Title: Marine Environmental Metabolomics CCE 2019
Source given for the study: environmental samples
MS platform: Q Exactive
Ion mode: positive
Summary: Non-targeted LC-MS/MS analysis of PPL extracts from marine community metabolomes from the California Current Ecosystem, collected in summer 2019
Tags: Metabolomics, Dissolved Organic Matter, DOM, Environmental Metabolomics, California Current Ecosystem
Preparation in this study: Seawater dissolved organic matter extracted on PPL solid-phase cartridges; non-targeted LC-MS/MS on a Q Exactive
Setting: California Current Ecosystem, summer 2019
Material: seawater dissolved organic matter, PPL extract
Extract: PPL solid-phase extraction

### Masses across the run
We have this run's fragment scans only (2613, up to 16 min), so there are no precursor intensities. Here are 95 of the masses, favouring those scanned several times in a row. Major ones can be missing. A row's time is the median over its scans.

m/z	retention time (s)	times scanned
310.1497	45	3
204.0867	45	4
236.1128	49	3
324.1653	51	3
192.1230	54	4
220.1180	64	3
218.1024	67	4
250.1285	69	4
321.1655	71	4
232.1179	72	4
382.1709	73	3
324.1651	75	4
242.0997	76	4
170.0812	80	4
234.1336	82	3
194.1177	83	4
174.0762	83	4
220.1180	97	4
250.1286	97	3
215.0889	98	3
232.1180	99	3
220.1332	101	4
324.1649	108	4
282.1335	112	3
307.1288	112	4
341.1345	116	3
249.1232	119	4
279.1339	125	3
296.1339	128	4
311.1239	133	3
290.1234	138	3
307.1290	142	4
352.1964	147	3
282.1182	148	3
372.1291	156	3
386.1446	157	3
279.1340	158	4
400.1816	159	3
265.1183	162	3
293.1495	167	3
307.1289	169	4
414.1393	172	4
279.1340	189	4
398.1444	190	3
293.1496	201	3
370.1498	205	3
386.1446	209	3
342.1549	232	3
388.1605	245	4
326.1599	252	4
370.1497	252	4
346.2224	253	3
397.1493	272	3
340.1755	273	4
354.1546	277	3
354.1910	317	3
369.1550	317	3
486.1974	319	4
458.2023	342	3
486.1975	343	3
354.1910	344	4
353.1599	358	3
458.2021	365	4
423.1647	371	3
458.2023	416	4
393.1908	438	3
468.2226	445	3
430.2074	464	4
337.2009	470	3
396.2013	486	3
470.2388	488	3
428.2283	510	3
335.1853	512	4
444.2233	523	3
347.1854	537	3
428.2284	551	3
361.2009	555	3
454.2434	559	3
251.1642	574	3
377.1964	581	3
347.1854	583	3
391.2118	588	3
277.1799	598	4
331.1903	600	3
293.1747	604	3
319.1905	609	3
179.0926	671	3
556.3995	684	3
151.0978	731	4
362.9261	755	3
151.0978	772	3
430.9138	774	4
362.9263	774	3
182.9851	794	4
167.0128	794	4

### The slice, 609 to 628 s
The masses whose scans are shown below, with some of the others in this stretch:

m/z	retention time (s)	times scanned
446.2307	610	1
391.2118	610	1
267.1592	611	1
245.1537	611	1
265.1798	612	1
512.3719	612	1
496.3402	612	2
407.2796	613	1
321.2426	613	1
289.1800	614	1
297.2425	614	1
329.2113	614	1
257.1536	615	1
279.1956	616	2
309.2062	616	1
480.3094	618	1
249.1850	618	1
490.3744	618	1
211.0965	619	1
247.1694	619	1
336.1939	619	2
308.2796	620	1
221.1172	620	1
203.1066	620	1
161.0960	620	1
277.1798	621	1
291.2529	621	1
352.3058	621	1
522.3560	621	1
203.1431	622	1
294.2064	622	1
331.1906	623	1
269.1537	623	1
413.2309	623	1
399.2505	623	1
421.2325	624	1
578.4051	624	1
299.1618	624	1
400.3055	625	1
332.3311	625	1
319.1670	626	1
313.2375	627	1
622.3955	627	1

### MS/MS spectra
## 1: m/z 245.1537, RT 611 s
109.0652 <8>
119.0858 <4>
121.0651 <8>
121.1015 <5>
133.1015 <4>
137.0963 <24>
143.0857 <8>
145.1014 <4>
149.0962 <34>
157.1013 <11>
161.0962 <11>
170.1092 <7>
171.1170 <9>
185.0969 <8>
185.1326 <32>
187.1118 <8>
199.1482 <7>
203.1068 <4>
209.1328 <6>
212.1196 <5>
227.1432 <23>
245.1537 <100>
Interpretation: Ion formula C16H21O2+; adduct and structure open. Confidence 1.00.
Peak formulas, by exact mass:
109.0652 = C7H9O+
119.0858 = C9H11+
121.0651 = C8H9O+
121.1015 = C9H13+
133.1015 = C10H13+
137.0963 = C9H13O+
143.0857 = C11H11+
149.0962 = C10H13O+ loss of C6H8O
157.1013 = C12H13+ loss of C4H8O2
161.0962 = C11H13O+ loss of C5H8O
170.1092 = C13H14+•
171.1170 = C13H15+ loss of C3H6O2
185.0969 = C13H13O+ loss of C3H8O
185.1326 = C14H17+ loss of C2H4O2
187.1118 = C13H15O+ loss of C3H6O
199.1482 = C15H19+ loss of CH2O2
203.1068 = C13H15O2+ loss of C3H6
209.1328 = C16H17+ loss of 2 H2O
212.1196 = C15H16O+•
227.1432 = C16H19O+ loss of H2O
245.1537 = C16H21O2+ precursor

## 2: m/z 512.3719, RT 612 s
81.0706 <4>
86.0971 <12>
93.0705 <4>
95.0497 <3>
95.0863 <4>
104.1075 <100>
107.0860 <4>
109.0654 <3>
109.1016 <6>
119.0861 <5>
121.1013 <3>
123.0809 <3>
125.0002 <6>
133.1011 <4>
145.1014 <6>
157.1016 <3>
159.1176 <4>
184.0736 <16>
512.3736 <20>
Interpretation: Ion formula C25H55NO7P+; adduct and structure open. Confidence 0.96. Class: Glycerophospholipids.
Peak formulas, by exact mass:
86.0971 = C5H12N+
93.0705 = C7H9+
95.0863 = C7H11+
104.1075 = C5H14NO+
107.0860 = C8H11+
109.1016 = C8H13+
119.0861 = C9H11+
125.0002 = C2H6O4P+
159.1176 = C12H15+
184.0736 = C5H15NO4P+
512.3736 = C25H55NO7P+ precursor

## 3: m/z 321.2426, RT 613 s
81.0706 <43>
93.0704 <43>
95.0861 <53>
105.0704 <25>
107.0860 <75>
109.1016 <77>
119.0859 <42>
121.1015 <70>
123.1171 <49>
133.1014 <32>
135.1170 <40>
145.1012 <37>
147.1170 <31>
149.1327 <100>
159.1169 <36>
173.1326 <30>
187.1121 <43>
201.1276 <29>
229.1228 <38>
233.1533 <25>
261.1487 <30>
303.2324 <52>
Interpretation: Likely formula C20H32O3 ([M+H]+, ion C20H33O3+). Confidence 0.78. Class: Prenol lipids.
Peak formulas, by exact mass:
81.0706 = C6H9+
93.0704 = C7H9+
95.0861 = C7H11+
105.0704 = C8H9+
107.0860 = C8H11+
109.1016 = C8H13+
119.0859 = C9H11+
121.1015 = C9H13+
123.1171 = C9H15+
133.1014 = C10H13+
135.1170 = C10H15+
147.1170 = C11H15+
149.1327 = C11H17+
159.1169 = C12H15+
173.1326 = C13H17+
233.1533 = C15H21O2+ loss of C5H12O
303.2324 = C20H31O2+ loss of H2O

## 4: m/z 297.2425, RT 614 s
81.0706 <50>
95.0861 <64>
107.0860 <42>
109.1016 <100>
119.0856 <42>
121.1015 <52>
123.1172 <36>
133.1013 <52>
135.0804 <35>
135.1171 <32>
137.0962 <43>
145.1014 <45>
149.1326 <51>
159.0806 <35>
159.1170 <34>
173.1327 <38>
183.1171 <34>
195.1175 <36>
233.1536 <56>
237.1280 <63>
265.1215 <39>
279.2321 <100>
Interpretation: Ion formula C18H33O3+; adduct and structure open. Confidence 1.00.
Peak formulas, by exact mass:
81.0706 = C6H9+
95.0861 = C7H11+
107.0860 = C8H11+
109.1016 = C8H13+
119.0856 = C9H11+
121.1015 = C9H13+
123.1172 = C9H15+
133.1013 = C10H13+
135.0804 = C9H11O+
135.1171 = C10H15+
137.0962 = C9H13O+
149.1326 = C11H17+
159.1170 = C12H15+
279.2321 = C18H31O2+ loss of H2O

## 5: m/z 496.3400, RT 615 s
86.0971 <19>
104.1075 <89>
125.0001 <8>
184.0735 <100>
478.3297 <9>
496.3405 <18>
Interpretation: Level 3: LPC 16:0 | C24H50NO7P | [M+H]+. Branching and the place of the chain on the backbone are not determined.
Peak formulas, by exact mass:
86.0971 = C5H12N+
104.1075 = C5H14NO+
125.0001 = C2H6O4P+
184.0735 = C5H15NO4P+
478.3297 = C24H49NO6P+ loss of H2O
496.3405 = C24H51NO7P+ precursor

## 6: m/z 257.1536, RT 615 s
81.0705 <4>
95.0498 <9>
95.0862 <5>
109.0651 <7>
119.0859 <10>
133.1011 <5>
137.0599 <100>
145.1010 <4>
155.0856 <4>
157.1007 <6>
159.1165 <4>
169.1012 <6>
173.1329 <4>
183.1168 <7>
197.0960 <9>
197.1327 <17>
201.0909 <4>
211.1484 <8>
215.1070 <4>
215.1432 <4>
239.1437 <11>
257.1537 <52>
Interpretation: Ion formula C17H21O2+; adduct and structure open. Confidence 0.99.
Peak formulas, by exact mass:
81.0705 = C6H9+
95.0498 = C6H7O+
95.0862 = C7H11+
109.0651 = C7H9O+
119.0859 = C9H11+
133.1011 = C10H13+
137.0599 = C8H9O2+
155.0856 = C12H11+
157.1007 = C12H13+
159.1165 = C12H15+ loss of C5H6O2
169.1012 = C13H13+ loss of C4H8O2
183.1168 = C14H15+ loss of C3H6O2
197.0960 = C14H13O+ loss of C3H8O
197.1327 = C15H17+ loss of C2H4O2
201.0909 = C13H13O2+ loss of C4H8
211.1484 = C16H19+ loss of CH2O2
215.1432 = C15H19O+ loss of C2H2O
239.1437 = C17H19O+ loss of H2O
257.1537 = C17H21O2+ precursor

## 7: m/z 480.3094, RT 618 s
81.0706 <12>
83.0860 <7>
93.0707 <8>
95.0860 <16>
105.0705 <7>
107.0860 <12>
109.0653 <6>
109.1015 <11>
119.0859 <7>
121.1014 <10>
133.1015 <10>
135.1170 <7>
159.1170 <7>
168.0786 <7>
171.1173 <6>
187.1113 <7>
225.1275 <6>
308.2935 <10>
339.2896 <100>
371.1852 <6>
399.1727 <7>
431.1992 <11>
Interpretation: Lipid: LPE 18:1 (C23H46NO7P, [M+H]+). Double-bond position and branching are not determined.
Peak formulas, by exact mass:
81.0706 = C6H9+
83.0860 = C6H11+
93.0707 = C7H9+
95.0860 = C7H11+
105.0705 = C8H9+
107.0860 = C8H11+
109.0653 = C7H9O+
109.1015 = C8H13+
119.0859 = C9H11+
121.1014 = C9H13+
133.1015 = C10H13+
135.1170 = C10H15+
159.1170 = C12H15+
168.0786 = C5H15NO3P+
171.1173 = C13H15+
187.1113 = C13H15O+
225.1275 = C16H17O+
339.2896 = C21H39O3+

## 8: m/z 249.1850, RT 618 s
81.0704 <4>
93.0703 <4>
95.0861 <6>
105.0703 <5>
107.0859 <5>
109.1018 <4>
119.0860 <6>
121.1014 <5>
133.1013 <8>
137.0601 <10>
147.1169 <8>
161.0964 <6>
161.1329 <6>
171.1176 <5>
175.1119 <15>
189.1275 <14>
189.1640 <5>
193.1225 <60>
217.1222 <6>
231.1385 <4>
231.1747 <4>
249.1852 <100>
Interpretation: Ion formula C16H25O2+; adduct and structure open. Confidence 1.00.
Peak formulas, by exact mass:
81.0704 = C6H9+
93.0703 = C7H9+
95.0861 = C7H11+
105.0703 = C8H9+
107.0859 = C8H11+
109.1018 = C8H13+
119.0860 = C9H11+
121.1014 = C9H13+
133.1013 = C10H13+
137.0601 = C8H9O2+
147.1169 = C11H15+
161.0964 = C11H13O+ loss of C5H12O
161.1329 = C12H17+ loss of C4H8O2
171.1176 = C13H15+
175.1119 = C12H15O+ loss of C4H10O
189.1275 = C13H17O+ loss of C3H8O
189.1640 = C14H21+ loss of C2H4O2
193.1225 = C12H17O2+ loss of C4H8
231.1747 = C16H23O+ loss of H2O
249.1852 = C16H25O2+ precursor

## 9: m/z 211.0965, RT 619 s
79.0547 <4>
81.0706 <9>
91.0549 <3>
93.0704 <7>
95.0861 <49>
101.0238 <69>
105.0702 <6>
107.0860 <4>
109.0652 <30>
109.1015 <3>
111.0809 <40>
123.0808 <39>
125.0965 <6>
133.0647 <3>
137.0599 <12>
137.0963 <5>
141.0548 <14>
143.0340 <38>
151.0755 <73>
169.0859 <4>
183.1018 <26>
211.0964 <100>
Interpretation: Ion formula C11H15O4+; adduct and structure open. Confidence 1.00.
Peak formulas, by exact mass:
79.0547 = C6H7+
81.0706 = C6H9+
91.0549 = C7H7+
93.0704 = C7H9+
95.0861 = C7H11+
101.0238 = C4H5O3+
105.0702 = C8H9+
107.0860 = C8H11+
109.0652 = C7H9O+
109.1015 = C8H13+
111.0809 = C7H11O+
123.0808 = C8H11O+ loss of C3H4O3
125.0965 = C8H13O+ loss of C3H2O3
137.0599 = C8H9O2+ loss of C3H6O2
137.0963 = C9H13O+ loss of C2H2O3
141.0548 = C7H9O3+ loss of C4H6O
143.0340 = C6H7O4+ loss of C5H8
151.0755 = C9H11O2+ loss of C2H4O2
169.0859 = C9H13O3+ loss of C2H2O
183.1018 = C10H15O3+ loss of CO
211.0964 = C11H15O4+ precursor

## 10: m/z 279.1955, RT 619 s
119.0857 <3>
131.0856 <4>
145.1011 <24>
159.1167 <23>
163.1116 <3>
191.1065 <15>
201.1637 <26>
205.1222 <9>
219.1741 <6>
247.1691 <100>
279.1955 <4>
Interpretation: Ion formula C17H27O3+; adduct and structure open. Confidence 1.00.
Peak formulas, by exact mass:
131.0856 = C10H11+
159.1167 = C12H15+
191.1065 = C12H15O2+ loss of C5H12O
201.1637 = C15H21+ loss of C2H6O3
205.1222 = C13H17O2+ loss of C4H10O
219.1741 = C15H23O+ loss of C2H4O2
247.1691 = C16H23O2+ loss of CH4O
279.1955 = C17H27O3+ precursor

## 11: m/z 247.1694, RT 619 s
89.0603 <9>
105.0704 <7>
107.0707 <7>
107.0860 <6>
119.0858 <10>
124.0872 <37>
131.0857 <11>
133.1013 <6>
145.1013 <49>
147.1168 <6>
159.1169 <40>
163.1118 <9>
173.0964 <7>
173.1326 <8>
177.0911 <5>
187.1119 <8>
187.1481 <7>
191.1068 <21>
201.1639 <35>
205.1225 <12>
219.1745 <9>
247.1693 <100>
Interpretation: Ion formula C16H23O2+; adduct and structure open. Confidence 1.00.
Peak formulas, by exact mass:
105.0704 = C8H9+
107.0860 = C8H11+
119.0858 = C9H11+
131.0857 = C10H11+
133.1013 = C10H13+
147.1168 = C11H15+
159.1169 = C12H15+ loss of C4H8O2
163.1118 = C11H15O+ loss of C5H8O
173.0964 = C12H13O+ loss of C4H10O
173.1326 = C13H17+ loss of C3H6O2
177.0911 = C11H13O2+ loss of C5H10
187.1119 = C13H15O+ loss of C3H8O
187.1481 = C14H19+ loss of C2H4O2
191.1068 = C12H15O2+ loss of C4H8
201.1639 = C15H21+ loss of CH2O2
205.1225 = C13H17O2+ loss of C3H6
219.1745 = C15H23O+ loss of CO
247.1693 = C16H23O2+ precursor

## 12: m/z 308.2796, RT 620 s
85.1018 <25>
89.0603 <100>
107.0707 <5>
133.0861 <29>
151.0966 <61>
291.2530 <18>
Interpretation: [M+NH4]+ of C16H34O4; a weak lead is 2-[2-(2-decoxyethoxy)ethoxy]ethanol, CCCCCCCCCCOCCOCCOCCO or something close to it. Confidence 0.56. Class: Organooxygen compounds.
Peak formulas, by exact mass:
85.1018 = C6H13+
107.0707 = C4H11O3+
151.0966 = C6H15O4+
291.2530 = C16H35O4+ loss of NH3

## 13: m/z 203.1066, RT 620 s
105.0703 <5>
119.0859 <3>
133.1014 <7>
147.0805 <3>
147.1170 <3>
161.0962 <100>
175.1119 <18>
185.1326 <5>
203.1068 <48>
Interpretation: Ion formula C13H15O2+; adduct and structure open. Confidence 1.00.
Peak formulas, by exact mass:
105.0703 = C8H9+ loss of C5H6O2
133.1014 = C10H13+ loss of C3H2O2
161.0962 = C11H13O+ loss of C2H2O
175.1119 = C12H15O+ loss of CO
203.1068 = C13H15O2+ precursor

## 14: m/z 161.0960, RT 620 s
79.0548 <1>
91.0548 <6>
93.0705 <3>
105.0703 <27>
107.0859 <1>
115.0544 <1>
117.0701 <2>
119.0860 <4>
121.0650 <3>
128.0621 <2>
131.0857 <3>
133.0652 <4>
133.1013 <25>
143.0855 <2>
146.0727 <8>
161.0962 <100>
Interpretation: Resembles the [M+H]+ spectrum of 4-Phenyl-3-buten-2-one (CC(=O)C=Cc1ccccc1, m/z 147.0804); the precursor differs by +CH2. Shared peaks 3, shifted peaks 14. Formula C11H12O, [M+H]+. Reads as one more CH2 (methylated form or homolog). The link is tentative.
Peak formulas, by exact mass:
79.0548 = C6H7+ loss of C5H6O
91.0548 = C7H7+ loss of C4H6O
93.0705 = C7H9+ loss of C4H4O
105.0703 = C8H9+ loss of C3H4O
107.0859 = C8H11+ loss of C3H2O
115.0544 = C9H7+ loss of C2H6O
117.0701 = C9H9+ loss of C2H4O
119.0860 = C9H11+ loss of C2H2O
121.0650 = C8H9O+ loss of C3H4
131.0857 = C10H11+ loss of CH2O
133.1013 = C10H13+ loss of CO
143.0855 = C11H11+ loss of H2O
146.0727 = C10H10O+•
161.0962 = C11H13O+ precursor

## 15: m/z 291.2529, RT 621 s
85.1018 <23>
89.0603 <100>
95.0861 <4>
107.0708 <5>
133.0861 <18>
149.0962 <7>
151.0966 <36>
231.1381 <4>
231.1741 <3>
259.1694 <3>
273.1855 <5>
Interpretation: Appears at about the same time as scan 12, and together they fit one molecule, C16H34O4, as [M+NH4]+ there and [M+H]+ here. That would make the ion C16H35O4+.
Peak formulas, by exact mass:
85.1018 = C6H13+
107.0708 = C4H11O3+
151.0966 = C6H15O4+

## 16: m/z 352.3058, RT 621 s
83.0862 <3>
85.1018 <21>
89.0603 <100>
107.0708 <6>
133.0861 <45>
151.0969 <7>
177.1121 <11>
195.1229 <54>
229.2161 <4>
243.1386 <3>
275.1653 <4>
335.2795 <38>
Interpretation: Likely formula C18H38O5 ([M+NH4]+, ion C18H42NO5+). Confidence 0.97. Class: Organooxygen compounds.
Candidates for C18H38O5 [M+NH4]+, with the chance of each:
2-[2-[2-(2-decoxyethoxy)ethoxy]ethoxy]ethanol, CCCCCCCCCCOCCOCCOCCOCCO: 0.37
2-[2-[2-[2-(8-methylnonoxy)ethoxy]ethoxy]ethoxy]ethanol, CC(C)CCCCCCCOCCOCCOCCOCCO: 0.05
none of these: 0.58
Peak formulas, by exact mass:
85.1018 = C6H13+
107.0708 = C4H11O3+
151.0969 = C6H15O4+
195.1229 = C8H19O5+
335.2795 = C18H39O5+ loss of NH3

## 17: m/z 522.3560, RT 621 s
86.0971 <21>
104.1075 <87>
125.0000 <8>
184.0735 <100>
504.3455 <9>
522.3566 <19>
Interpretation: [M+H]+ of LPC 18:1, C26H52NO7P (rule-based lipid annotation).
Peak formulas, by exact mass:
86.0971 = C5H12N+
104.1075 = C5H14NO+
125.0000 = C2H6O4P+
184.0735 = C5H15NO4P+
504.3455 = C26H51NO6P+ loss of H2O
522.3566 = C26H53NO7P+ precursor

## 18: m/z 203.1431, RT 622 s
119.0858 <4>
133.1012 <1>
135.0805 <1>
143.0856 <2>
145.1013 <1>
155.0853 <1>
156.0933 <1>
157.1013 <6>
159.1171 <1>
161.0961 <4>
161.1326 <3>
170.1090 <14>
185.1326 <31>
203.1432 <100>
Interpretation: Ion formula C14H19O+; adduct and structure open. Confidence 1.00.
Peak formulas, by exact mass:
119.0858 = C9H11+ loss of C5H8O
143.0856 = C11H11+ loss of C3H8O
157.1013 = C12H13+ loss of C2H6O
159.1171 = C12H15+ loss of C2H4O
161.0961 = C11H13O+ loss of C3H6
161.1326 = C12H17+ loss of C2H2O
170.1090 = C13H14+•
185.1326 = C14H17+ loss of H2O
203.1432 = C14H19O+ precursor

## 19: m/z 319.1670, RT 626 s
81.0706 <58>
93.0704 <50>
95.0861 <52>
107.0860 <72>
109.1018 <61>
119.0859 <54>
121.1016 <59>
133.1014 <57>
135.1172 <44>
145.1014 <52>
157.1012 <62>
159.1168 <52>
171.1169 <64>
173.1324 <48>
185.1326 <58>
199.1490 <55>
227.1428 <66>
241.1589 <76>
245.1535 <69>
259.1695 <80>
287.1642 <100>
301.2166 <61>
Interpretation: Tentative composition C20H24NaO2+. This ion alone may not settle the call. Confidence 0.66.
Peak formulas, by exact mass:
81.0706 = C6H9+
93.0704 = C7H9+
95.0861 = C7H11+
107.0860 = C8H11+
109.1018 = C8H13+
119.0859 = C9H11+
121.1016 = C9H13+
133.1014 = C10H13+
135.1172 = C10H15+
157.1012 = C12H13+
159.1168 = C12H15+
171.1169 = C13H15+
173.1324 = C13H17+
185.1326 = C14H17+
199.1490 = C15H19+
227.1428 = C16H19O+ loss of C4H5NaO
241.1589 = C17H21O+ loss of C3H3NaO
245.1535 = C16H21O2+ loss of C4H3Na
259.1695 = C17H23O2+ loss of C3HNa

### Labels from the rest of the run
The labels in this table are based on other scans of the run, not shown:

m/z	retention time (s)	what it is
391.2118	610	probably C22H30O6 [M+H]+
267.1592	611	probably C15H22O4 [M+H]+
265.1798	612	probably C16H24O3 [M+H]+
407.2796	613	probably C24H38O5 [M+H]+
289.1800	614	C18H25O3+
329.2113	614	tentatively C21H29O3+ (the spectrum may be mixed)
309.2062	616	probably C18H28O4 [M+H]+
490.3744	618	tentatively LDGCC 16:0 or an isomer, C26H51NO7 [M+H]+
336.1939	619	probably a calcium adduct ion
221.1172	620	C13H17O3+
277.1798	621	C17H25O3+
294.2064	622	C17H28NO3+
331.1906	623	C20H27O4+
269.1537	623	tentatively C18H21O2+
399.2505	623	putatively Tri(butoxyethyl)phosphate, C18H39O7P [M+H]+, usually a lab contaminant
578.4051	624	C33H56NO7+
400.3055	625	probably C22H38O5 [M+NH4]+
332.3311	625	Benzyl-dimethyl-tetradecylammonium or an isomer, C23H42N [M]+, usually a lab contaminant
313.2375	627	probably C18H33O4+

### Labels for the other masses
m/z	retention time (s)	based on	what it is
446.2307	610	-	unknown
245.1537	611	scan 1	C16H21O2+
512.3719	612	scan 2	C25H55NO7P+
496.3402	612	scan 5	LPC 16:0, C24H50NO7P [M+H]+
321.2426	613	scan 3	probably C20H32O3 [M+H]+
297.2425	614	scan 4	C18H33O3+
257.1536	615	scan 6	C17H21O2+
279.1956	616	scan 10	C17H27O3+
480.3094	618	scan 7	LPE 18:1, C23H46NO7P [M+H]+
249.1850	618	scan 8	C16H25O2+
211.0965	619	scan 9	C11H15O4+
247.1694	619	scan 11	C16H23O2+
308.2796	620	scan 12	tentatively 2-[2-(2-decoxyethoxy)ethoxy]ethanol or an isomer, C16H34O4 [M+NH4]+, usually a lab contaminant
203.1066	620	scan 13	C13H15O2+
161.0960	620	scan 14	probably C11H12O [M+H]+
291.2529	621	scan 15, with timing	probably [M+H]+ of the molecule that gives 308.2796 (tentatively 2-[2-(2-decoxyethoxy)ethoxy]ethanol or an isomer), usually a lab contaminant
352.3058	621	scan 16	probably C18H38O5 [M+NH4]+
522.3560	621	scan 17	LPC 18:1, C26H52NO7P [M+H]+
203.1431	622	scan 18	C14H19O+
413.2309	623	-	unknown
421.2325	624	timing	probably [M+Na]+ of the molecule that gives 399.2505 (putatively Tri(butoxyethyl)phosphate), usually a lab contaminant
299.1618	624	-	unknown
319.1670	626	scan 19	tentatively C20H24NaO2+
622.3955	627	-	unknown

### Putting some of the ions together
- At 620 s, 2 masses probably come from one molecule, tentatively 2-[2-(2-decoxyethoxy)ethoxy]ethanol or an isomer (C16H34O4), usually a lab contaminant: 308.2796 [M+NH4]+ and 291.2529 [M+H]+.
- At 623 s, 2 masses probably come from one molecule, putatively Tri(butoxyethyl)phosphate (C18H39O7P), usually a lab contaminant: 399.2505 [M+H]+ and 421.2325 [M+Na]+.